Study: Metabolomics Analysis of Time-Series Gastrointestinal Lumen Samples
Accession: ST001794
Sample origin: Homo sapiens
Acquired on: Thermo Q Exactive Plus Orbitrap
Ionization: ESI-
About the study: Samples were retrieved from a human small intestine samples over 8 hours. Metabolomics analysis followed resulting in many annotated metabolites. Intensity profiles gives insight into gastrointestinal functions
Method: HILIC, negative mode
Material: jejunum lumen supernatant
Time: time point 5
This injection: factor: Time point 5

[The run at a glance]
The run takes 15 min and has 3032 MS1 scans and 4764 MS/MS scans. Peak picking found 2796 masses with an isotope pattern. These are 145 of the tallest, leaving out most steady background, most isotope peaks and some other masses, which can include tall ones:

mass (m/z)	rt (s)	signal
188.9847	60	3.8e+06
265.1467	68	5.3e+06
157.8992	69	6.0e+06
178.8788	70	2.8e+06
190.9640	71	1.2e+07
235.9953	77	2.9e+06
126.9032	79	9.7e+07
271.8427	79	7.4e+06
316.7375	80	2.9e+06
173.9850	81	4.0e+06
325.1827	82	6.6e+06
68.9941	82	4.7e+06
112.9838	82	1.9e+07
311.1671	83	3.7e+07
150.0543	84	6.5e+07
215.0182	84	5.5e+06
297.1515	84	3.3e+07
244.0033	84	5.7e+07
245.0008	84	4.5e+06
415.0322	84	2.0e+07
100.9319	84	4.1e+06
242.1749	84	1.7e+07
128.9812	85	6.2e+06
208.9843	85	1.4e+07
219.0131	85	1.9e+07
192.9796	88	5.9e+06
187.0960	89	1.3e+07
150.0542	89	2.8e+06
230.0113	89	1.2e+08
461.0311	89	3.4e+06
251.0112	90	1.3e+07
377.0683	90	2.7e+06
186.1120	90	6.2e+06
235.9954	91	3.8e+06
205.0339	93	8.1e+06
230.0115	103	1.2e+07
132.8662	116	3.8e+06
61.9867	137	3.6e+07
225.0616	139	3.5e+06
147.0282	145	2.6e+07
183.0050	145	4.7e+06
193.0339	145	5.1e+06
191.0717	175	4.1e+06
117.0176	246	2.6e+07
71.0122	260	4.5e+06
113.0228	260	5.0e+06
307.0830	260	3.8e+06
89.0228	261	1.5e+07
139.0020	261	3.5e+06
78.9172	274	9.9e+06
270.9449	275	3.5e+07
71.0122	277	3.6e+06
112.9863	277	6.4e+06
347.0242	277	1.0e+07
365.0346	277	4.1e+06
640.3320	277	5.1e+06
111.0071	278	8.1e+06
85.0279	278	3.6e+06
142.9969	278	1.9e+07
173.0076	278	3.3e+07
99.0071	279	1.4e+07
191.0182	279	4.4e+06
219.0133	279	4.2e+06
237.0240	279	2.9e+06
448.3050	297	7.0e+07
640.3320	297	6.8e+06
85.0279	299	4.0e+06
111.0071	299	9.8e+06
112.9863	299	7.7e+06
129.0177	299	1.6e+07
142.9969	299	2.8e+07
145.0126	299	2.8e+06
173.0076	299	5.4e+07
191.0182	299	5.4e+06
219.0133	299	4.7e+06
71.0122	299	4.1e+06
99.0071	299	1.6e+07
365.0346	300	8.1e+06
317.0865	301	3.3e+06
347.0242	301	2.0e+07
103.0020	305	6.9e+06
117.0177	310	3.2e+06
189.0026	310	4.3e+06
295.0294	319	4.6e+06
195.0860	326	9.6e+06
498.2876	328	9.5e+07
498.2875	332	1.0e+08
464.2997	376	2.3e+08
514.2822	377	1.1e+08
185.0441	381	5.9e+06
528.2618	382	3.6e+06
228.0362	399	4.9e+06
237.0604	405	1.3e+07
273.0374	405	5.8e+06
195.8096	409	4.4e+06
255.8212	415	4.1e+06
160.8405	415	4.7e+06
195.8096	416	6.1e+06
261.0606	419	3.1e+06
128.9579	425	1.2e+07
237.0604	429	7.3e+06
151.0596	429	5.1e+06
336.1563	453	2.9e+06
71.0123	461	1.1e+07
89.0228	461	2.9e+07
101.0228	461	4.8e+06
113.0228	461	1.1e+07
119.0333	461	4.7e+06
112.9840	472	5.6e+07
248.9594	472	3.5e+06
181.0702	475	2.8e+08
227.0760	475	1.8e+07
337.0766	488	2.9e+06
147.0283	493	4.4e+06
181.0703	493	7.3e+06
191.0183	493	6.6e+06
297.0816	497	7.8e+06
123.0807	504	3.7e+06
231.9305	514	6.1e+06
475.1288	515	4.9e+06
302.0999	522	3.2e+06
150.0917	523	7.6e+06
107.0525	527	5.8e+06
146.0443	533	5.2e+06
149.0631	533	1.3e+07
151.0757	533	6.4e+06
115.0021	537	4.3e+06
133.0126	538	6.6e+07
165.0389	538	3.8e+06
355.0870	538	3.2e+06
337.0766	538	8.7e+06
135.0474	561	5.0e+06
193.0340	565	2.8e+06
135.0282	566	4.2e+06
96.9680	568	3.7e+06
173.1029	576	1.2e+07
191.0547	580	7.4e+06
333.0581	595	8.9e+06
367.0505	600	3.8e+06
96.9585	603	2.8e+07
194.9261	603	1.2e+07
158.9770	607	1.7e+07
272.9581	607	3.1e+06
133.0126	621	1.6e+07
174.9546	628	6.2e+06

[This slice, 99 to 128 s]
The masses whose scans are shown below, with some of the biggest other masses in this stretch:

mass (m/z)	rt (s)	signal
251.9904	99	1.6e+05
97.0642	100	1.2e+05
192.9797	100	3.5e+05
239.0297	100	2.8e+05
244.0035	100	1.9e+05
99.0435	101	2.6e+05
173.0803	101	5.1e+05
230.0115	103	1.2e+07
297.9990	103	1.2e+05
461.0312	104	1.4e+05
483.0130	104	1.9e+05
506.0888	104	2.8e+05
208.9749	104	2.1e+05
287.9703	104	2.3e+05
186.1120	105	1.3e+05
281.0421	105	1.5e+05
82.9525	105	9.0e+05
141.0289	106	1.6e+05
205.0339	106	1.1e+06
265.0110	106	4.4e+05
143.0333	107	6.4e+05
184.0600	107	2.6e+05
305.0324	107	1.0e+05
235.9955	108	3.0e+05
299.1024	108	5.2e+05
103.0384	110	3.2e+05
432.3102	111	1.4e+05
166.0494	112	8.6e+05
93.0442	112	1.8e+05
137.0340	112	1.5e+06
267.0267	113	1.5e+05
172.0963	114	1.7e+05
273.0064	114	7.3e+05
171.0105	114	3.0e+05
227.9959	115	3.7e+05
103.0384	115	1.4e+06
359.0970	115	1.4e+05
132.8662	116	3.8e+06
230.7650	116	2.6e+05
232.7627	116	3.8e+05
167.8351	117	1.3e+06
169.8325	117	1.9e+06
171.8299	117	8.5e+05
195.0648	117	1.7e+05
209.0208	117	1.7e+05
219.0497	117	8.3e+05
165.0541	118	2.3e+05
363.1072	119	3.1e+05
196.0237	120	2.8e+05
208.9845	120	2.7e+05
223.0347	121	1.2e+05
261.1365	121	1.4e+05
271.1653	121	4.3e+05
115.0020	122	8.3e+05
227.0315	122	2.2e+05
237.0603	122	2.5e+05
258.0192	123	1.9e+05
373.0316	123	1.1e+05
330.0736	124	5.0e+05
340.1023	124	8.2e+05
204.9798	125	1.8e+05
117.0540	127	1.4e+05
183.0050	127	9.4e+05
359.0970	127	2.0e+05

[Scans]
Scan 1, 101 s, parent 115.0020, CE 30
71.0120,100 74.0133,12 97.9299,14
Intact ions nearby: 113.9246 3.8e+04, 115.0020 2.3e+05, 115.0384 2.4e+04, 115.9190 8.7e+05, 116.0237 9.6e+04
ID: Tentative composition C4H3O4-. Possibly formed in the source. Confidence 0.51.
Peak formulas, by exact mass:
- 71.0120 C3H3O2- loss of CO2

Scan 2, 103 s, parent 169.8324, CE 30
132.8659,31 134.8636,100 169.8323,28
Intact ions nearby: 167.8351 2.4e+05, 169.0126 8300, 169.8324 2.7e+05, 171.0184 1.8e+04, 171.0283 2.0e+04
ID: Reads as inorganic or metal-containing ion. A better scan would help confirm this. Confidence 0.78.

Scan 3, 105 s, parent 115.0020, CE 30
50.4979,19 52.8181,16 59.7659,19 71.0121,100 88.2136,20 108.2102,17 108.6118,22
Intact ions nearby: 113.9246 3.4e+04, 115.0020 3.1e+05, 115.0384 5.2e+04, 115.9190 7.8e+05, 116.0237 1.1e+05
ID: Ion formula C4H3O4-; adduct and structure open. A better scan would help confirm this.

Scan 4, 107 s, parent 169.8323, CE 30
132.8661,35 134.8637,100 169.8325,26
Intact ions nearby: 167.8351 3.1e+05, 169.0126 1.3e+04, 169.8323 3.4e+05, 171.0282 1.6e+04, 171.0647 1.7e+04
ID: Reads as inorganic or metal-containing ion. Confidence 0.65.

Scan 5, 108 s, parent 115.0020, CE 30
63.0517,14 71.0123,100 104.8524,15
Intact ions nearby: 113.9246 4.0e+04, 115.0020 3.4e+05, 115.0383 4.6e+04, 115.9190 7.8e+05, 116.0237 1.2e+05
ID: Ion formula C4H3O4-; adduct and structure open. Possibly formed in the source. Confidence 0.92.
Peak formulas, by exact mass:
- 71.0123 C3H3O2- loss of CO2

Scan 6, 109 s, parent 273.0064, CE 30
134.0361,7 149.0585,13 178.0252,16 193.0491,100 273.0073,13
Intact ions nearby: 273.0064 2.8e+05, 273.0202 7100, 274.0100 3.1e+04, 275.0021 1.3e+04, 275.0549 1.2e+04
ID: C10H9O7S-; most likely C10H10O7S as [M-H]-. No structure assigned. Confidence 1.00.
Peak formulas, by exact mass:
- 149.0585 C9H9O2- loss of CO5S
- 193.0491 C10H9O4- loss of SO3
- 273.0073 precursor
Candidates for C10H10O7S [M-H]-, with the chance of each:
- ferulic acid 4-sulfate, COc1cc(C=CC(=O)O)ccc1OS(=O)(=O)O, p=0.48
- Isoferulic acid 3-sulfate, COc1ccc(C=CC(=O)O)cc1OS(=O)(=O)O, p=0.09
- not listed, p=0.43

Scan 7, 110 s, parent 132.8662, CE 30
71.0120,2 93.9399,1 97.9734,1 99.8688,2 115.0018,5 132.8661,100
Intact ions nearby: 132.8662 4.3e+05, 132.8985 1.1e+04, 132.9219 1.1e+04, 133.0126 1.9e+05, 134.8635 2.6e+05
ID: No confident match or formula.

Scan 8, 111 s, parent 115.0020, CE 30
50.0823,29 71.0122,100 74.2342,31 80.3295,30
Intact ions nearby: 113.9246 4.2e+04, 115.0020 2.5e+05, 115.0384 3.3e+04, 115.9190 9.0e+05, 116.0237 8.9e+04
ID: Ion formula C4H3O4-; adduct and structure open. A better scan would help confirm this. Confidence 0.97.
Peak formulas, by exact mass:
- 71.0122 C3H3O2- loss of CO2

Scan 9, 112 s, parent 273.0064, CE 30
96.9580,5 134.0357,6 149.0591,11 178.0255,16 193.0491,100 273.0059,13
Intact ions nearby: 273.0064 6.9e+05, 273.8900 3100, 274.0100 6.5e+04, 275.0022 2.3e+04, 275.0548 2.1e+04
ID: C10H9O7S-; most likely C10H10O7S as [M-H]-. No structure assigned. Confidence 1.00. Likely class: Cinnamic acids and derivatives.
Peak formulas, by exact mass:
- 96.9580 HO4S- loss of C10H8O3
- 149.0591 C9H9O2- loss of CO5S
- 193.0491 C10H9O4- loss of SO3
- 273.0059 precursor
Candidates for C10H10O7S [M-H]-, with the chance of each:
- ferulic acid 4-sulfate, COc1cc(C=CC(=O)O)ccc1OS(=O)(=O)O, p=0.48
- Isoferulic acid 3-sulfate, COc1ccc(C=CC(=O)O)cc1OS(=O)(=O)O, p=0.09
- not listed, p=0.43

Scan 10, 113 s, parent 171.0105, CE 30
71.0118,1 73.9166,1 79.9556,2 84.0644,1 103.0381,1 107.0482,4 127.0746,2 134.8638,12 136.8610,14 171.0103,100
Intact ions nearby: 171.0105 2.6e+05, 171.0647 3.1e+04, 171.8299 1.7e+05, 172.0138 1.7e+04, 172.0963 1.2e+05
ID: Tentative composition C7H7O3S-.

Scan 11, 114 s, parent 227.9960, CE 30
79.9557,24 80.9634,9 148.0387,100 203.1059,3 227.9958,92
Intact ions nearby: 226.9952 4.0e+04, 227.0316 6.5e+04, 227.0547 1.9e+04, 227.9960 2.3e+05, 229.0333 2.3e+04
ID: C8H6NO5S-; most likely C8H7NO5S as [M-H]-. No structure assigned. Confidence 1.00.
Peak formulas, by exact mass:
- 80.9634 HO3S- loss of C8H5NO2
- 148.0387 C8H6NO2- loss of SO3
- 227.9958 precursor
Candidates for C8H7NO5S [M-H]-, with the chance of each:
- (2-oxo-1,3-dihydroindol-5-yl) hydrogen sulfate, O=C1Cc2cc(OS(=O)(=O)O)ccc2N1, p=0.24
- (5-hydroxy-1H-indol-6-yl) hydrogen sulfate, O=S(=O)(O)Oc1cc2[nH]ccc2cc1O, p=0.06
- 5,6-dihydroxyindole-1-sulfonic acid, O=S(=O)(O)n1ccc2cc(O)c(O)cc21, p=0.05
- not listed, p=0.65

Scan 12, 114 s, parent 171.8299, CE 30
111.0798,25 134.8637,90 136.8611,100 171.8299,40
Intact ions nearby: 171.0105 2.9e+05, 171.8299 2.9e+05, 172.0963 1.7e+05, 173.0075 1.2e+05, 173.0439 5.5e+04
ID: Reads as inorganic or metal-containing ion. Confidence 0.80.

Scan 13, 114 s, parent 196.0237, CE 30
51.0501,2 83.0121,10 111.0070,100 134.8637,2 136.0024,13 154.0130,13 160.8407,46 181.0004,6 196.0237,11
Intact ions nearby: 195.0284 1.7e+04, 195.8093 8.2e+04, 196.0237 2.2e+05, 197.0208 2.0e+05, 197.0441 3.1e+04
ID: Tentative composition C8H6NO5-. Confidence 0.71.
Peak formulas, by exact mass:
- 83.0121 C4H3O2- loss of C4H3NO3
- 111.0070 C5H3O3- loss of C3H3NO2
- 154.0130 C6H4NO4- loss of C2H2O
- 196.0237 precursor

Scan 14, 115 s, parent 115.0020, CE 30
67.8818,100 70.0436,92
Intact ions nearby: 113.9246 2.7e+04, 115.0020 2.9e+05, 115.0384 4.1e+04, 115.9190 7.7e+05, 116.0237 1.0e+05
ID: Ion formula C4H3O4-; adduct and structure open. A better scan would help confirm this.

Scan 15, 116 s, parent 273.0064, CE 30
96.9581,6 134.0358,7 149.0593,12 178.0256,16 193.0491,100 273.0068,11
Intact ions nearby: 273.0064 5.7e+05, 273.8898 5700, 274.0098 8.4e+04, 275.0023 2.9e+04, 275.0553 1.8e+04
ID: C10H9O7S-; most likely C10H10O7S as [M-H]-. No structure assigned. Confidence 1.00. Likely class: Cinnamic acids and derivatives.
Peak formulas, by exact mass:
- 96.9581 HO4S- loss of C10H8O3
- 149.0593 C9H9O2- loss of CO5S
- 193.0491 C10H9O4- loss of SO3
- 273.0068 precursor
Candidates for C10H10O7S [M-H]-, with the chance of each:
- ferulic acid 4-sulfate, COc1cc(C=CC(=O)O)ccc1OS(=O)(=O)O, p=0.48
- Isoferulic acid 3-sulfate, COc1ccc(C=CC(=O)O)cc1OS(=O)(=O)O, p=0.09
- not listed, p=0.43

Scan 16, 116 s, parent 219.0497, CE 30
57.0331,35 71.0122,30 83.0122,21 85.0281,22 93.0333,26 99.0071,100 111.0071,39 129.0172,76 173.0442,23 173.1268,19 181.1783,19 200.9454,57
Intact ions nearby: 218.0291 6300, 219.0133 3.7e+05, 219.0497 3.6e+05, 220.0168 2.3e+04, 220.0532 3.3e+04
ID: Ion formula C8H11O7-; adduct and structure open. Confidence 1.00.
Peak formulas, by exact mass:
- 57.0331 C3H5O- loss of C5H6O6
- 71.0122 C3H3O2- loss of C5H8O5
- 83.0122 C4H3O2- loss of C4H8O5
- 85.0281 C4H5O2- loss of C4H6O5
- 93.0333 C6H5O- loss of C2H6O6
- 99.0071 C4H3O3- loss of C4H8O4
- 111.0071 C5H3O3- loss of C3H8O4
- 129.0172 C5H5O4- loss of C3H6O3
- 173.0442 C7H9O5- loss of CH2O2

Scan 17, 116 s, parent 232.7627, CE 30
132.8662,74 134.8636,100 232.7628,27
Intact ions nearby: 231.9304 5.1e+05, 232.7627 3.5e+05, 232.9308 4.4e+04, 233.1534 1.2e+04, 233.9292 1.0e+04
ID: Reads as inorganic or metal-containing ion. Confidence 0.80.

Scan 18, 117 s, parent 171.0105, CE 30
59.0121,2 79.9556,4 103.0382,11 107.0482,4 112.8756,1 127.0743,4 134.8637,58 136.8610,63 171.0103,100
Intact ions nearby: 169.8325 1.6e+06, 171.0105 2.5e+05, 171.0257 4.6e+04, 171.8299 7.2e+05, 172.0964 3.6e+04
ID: Ion formula C7H7O3S-; adduct and structure open. Much of the strong signal is not assigned to this ion.

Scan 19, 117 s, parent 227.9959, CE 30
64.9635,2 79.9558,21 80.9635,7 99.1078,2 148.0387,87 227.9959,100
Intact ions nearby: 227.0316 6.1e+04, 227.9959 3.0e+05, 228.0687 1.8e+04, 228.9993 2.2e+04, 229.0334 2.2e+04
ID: C8H6NO5S-; most likely C8H7NO5S as [M-H]-. No structure assigned. Confidence 0.99.
Peak formulas, by exact mass:
- 80.9635 HO3S- loss of C8H5NO2
- 148.0387 C8H6NO2- loss of SO3
- 227.9959 precursor
Candidates for C8H7NO5S [M-H]-, with the chance of each:
- (2-oxo-1,3-dihydroindol-5-yl) hydrogen sulfate, O=C1Cc2cc(OS(=O)(=O)O)ccc2N1, p=0.24
- (5-hydroxy-1H-indol-6-yl) hydrogen sulfate, O=S(=O)(O)Oc1cc2[nH]ccc2cc1O, p=0.06
- 5,6-dihydroxyindole-1-sulfonic acid, O=S(=O)(O)n1ccc2cc(O)c(O)cc21, p=0.05
- not listed, p=0.65

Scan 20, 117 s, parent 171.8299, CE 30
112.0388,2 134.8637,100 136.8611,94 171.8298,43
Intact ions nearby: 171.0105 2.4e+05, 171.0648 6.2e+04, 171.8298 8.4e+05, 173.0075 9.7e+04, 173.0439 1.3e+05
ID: Reads as inorganic or metal-containing ion. A better scan would help confirm this. Confidence 0.78.

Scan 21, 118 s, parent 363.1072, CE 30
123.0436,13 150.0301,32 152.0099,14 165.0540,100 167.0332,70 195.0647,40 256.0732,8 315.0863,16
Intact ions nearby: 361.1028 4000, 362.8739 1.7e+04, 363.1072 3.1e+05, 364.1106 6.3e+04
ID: Ion formula C18H19O8-; adduct and structure open. Confidence 1.00.
Peak formulas, by exact mass:
- 123.0436 C7H7O2-
- 165.0540 C9H9O3- loss of C9H10O5
- 167.0332 C8H7O4- loss of C10H12O4
- 195.0647 C10H11O4- loss of C8H8O4
- 315.0863 C17H15O6- loss of CH4O2

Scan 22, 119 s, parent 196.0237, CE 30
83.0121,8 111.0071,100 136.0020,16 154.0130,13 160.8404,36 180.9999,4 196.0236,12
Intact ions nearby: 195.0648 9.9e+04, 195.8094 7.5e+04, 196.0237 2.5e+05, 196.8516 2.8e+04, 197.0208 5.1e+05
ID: Tentative composition C8H6NO5-. Confidence 0.71.
Peak formulas, by exact mass:
- 83.0121 C4H3O2- loss of C4H3NO3
- 111.0071 C5H3O3- loss of C3H3NO2
- 154.0130 C6H4NO4- loss of C2H2O
- 196.0236 precursor

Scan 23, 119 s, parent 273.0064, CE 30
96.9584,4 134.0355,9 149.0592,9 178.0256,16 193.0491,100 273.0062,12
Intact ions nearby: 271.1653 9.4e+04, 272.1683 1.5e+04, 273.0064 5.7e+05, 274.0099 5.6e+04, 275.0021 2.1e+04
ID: C10H9O7S-; most likely C10H10O7S as [M-H]-. No structure assigned. Confidence 1.00. Likely class: Cinnamic acids and derivatives.
Peak formulas, by exact mass:
- 96.9584 HO4S- loss of C10H8O3
- 149.0592 C9H9O2- loss of CO5S
- 193.0491 C10H9O4- loss of SO3
- 273.0062 precursor
Candidates for C10H10O7S [M-H]-, with the chance of each:
- ferulic acid 4-sulfate, COc1cc(C=CC(=O)O)ccc1OS(=O)(=O)O, p=0.48
- Isoferulic acid 3-sulfate, COc1ccc(C=CC(=O)O)cc1OS(=O)(=O)O, p=0.09
- not listed, p=0.43

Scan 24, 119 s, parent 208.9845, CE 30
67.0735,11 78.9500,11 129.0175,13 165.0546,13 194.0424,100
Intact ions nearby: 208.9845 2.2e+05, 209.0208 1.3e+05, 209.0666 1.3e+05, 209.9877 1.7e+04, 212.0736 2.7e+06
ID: Tentative composition C6H6ClO6-. Another ion of the same compound would help confirm this. The spectrum may be mixed.

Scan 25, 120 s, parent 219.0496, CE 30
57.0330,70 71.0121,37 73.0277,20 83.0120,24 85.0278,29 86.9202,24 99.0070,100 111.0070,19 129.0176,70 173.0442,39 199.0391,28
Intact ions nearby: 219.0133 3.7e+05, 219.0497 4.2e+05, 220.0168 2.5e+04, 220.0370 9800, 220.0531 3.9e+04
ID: Ion formula C8H11O7-; adduct and structure open. Confidence 1.00.
Peak formulas, by exact mass:
- 57.0330 C3H5O- loss of C5H6O6
- 71.0121 C3H3O2- loss of C5H8O5
- 73.0277 C3H5O2- loss of C5H6O5
- 83.0120 C4H3O2- loss of C4H8O5
- 85.0278 C4H5O2- loss of C4H6O5
- 99.0070 C4H3O3- loss of C4H8O4
- 111.0070 C5H3O3- loss of C3H8O4
- 129.0176 C5H5O4- loss of C3H6O3
- 173.0442 C7H9O5- loss of CH2O2

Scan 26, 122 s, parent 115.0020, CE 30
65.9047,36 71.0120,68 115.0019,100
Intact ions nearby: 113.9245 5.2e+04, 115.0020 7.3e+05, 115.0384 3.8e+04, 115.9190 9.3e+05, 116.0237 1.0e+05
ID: C4H3O4-; most likely C4H4O4 as [M-H]-. No structure assigned. A better scan would help confirm this. Confidence 0.91.
Peak formulas, by exact mass:
- 71.0120 C3H3O2- loss of CO2
- 115.0019 precursor
Candidates for C4H4O4 [M-H]-, with the chance of each:
- Fumaric acid, O=C(O)C=CC(=O)O, p=0.15
- 5,5-dihydroxyfuran-2-one, O=C1C=CC(O)(O)O1, p=0.09
- 2-formyl-3-hydroxyprop-2-enoic acid, O=CC(=CO)C(=O)O, p=0.07
- 3-hydroxy-4-oxobut-2-enoic acid, O=CC(O)=CC(=O)O, p=0.06
- not listed, p=0.63

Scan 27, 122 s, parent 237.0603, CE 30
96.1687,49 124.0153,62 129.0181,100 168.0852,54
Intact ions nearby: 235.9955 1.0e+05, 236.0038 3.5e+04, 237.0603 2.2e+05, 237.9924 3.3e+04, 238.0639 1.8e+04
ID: Tentative composition C8H13O8-. Confidence 0.52.
Peak formulas, by exact mass:
- 129.0181 C5H5O4- loss of C3H8O4

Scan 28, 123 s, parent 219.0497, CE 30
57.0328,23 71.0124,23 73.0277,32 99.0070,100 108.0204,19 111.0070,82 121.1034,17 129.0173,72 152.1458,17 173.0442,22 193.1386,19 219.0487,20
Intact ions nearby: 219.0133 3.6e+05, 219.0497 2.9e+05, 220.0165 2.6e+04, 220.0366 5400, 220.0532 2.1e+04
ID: Ion formula C8H11O7-; adduct and structure open. Confidence 1.00.
Peak formulas, by exact mass:
- 57.0328 C3H5O- loss of C5H6O6
- 71.0124 C3H3O2- loss of C5H8O5
- 73.0277 C3H5O2- loss of C5H6O5
- 99.0070 C4H3O3- loss of C4H8O4
- 111.0070 C5H3O3- loss of C3H8O4
- 129.0173 C5H5O4- loss of C3H6O3
- 173.0442 C7H9O5- loss of CH2O2
- 219.0487 precursor

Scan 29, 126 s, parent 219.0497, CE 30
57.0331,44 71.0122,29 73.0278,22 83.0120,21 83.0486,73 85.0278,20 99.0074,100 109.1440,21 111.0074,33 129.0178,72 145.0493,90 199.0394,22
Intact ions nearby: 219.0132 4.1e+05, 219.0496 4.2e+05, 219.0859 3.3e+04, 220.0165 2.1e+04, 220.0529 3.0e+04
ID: Tentative composition C8H11O7-. Confidence 0.74. The spectrum may be mixed.
Peak formulas, by exact mass:
- 57.0331 C3H5O- loss of C5H6O6
- 71.0122 C3H3O2- loss of C5H8O5
- 73.0278 C3H5O2- loss of C5H6O5
- 83.0120 C4H3O2- loss of C4H8O5
- 83.0486 C5H7O- loss of C3H4O6
- 85.0278 C4H5O2- loss of C4H6O5
- 99.0074 C4H3O3- loss of C4H8O4
- 111.0074 C5H3O3- loss of C3H8O4
- 129.0178 C5H5O4- loss of C3H6O3
- 145.0493 C6H9O4- loss of C2H2O3

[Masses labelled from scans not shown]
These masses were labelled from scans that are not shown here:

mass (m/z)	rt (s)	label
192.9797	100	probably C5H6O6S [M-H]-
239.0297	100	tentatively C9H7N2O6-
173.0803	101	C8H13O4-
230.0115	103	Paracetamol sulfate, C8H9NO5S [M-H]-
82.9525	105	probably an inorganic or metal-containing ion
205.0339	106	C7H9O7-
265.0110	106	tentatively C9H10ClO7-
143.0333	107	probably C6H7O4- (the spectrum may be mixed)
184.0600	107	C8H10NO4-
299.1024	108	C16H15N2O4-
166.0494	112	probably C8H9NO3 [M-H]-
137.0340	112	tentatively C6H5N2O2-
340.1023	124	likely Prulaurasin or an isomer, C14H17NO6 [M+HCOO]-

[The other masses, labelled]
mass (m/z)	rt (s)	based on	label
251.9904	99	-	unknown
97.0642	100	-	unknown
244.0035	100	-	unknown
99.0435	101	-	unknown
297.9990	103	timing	probably [M-H+HCOONa]- of the molecule that gives 230.0115 (Paracetamol sulfate)
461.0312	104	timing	probably [2M-H]- of the molecule that gives 230.0115 (Paracetamol sulfate)
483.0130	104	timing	probably [2M+Na-2H]- of the molecule that gives 230.0115 (Paracetamol sulfate)
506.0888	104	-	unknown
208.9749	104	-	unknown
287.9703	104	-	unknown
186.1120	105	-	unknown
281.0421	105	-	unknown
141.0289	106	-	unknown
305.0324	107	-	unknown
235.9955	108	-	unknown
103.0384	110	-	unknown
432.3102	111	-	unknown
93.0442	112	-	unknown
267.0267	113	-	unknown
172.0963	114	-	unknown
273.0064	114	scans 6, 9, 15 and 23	probably C10H10O7S [M-H]-
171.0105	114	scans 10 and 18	tentatively C7H7O3S-
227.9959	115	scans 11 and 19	probably C8H7NO5S [M-H]-
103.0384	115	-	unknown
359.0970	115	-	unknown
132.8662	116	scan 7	unknown
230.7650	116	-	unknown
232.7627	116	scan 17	probably an inorganic or metal-containing ion
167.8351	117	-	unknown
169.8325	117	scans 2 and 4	probably an inorganic or metal-containing ion
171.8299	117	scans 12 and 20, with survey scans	probably an isotope peak of 169.8325
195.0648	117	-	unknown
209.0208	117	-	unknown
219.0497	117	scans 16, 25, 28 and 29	C8H11O7-
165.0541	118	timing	probably an in-source fragment of the molecule that gives 363.1072 (C18H19O8-)
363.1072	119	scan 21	C18H19O8-
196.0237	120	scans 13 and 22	tentatively C8H6NO5-
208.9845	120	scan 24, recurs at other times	tentatively C6H6ClO6- (the spectrum may be mixed) (perhaps background, or a peak's tail)
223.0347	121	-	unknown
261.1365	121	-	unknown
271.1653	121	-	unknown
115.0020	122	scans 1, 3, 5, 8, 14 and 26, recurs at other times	probably C4H4O4 [M-H]- (perhaps background, or a peak's tail)
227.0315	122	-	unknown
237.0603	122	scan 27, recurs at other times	tentatively C8H13O8- (perhaps background, or a peak's tail)
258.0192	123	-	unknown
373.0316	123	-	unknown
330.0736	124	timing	probably [M+Cl]- of the molecule that gives 340.1023 (likely Prulaurasin or an isomer)
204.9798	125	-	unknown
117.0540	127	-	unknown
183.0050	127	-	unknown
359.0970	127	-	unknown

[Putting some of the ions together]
- At 103 s, 4 masses probably come from one molecule, Paracetamol sulfate (C8H9NO5S): 230.0115 [M-H]-, 297.9990 [M-H+HCOONa]-, 461.0312 [2M-H]- and 483.0130 [2M+Na-2H]-.
- At 124 s, 2 masses probably come from one molecule, likely Prulaurasin or an isomer (C14H17NO6): 340.1023 [M+HCOO]- and 330.0736 [M+Cl]-.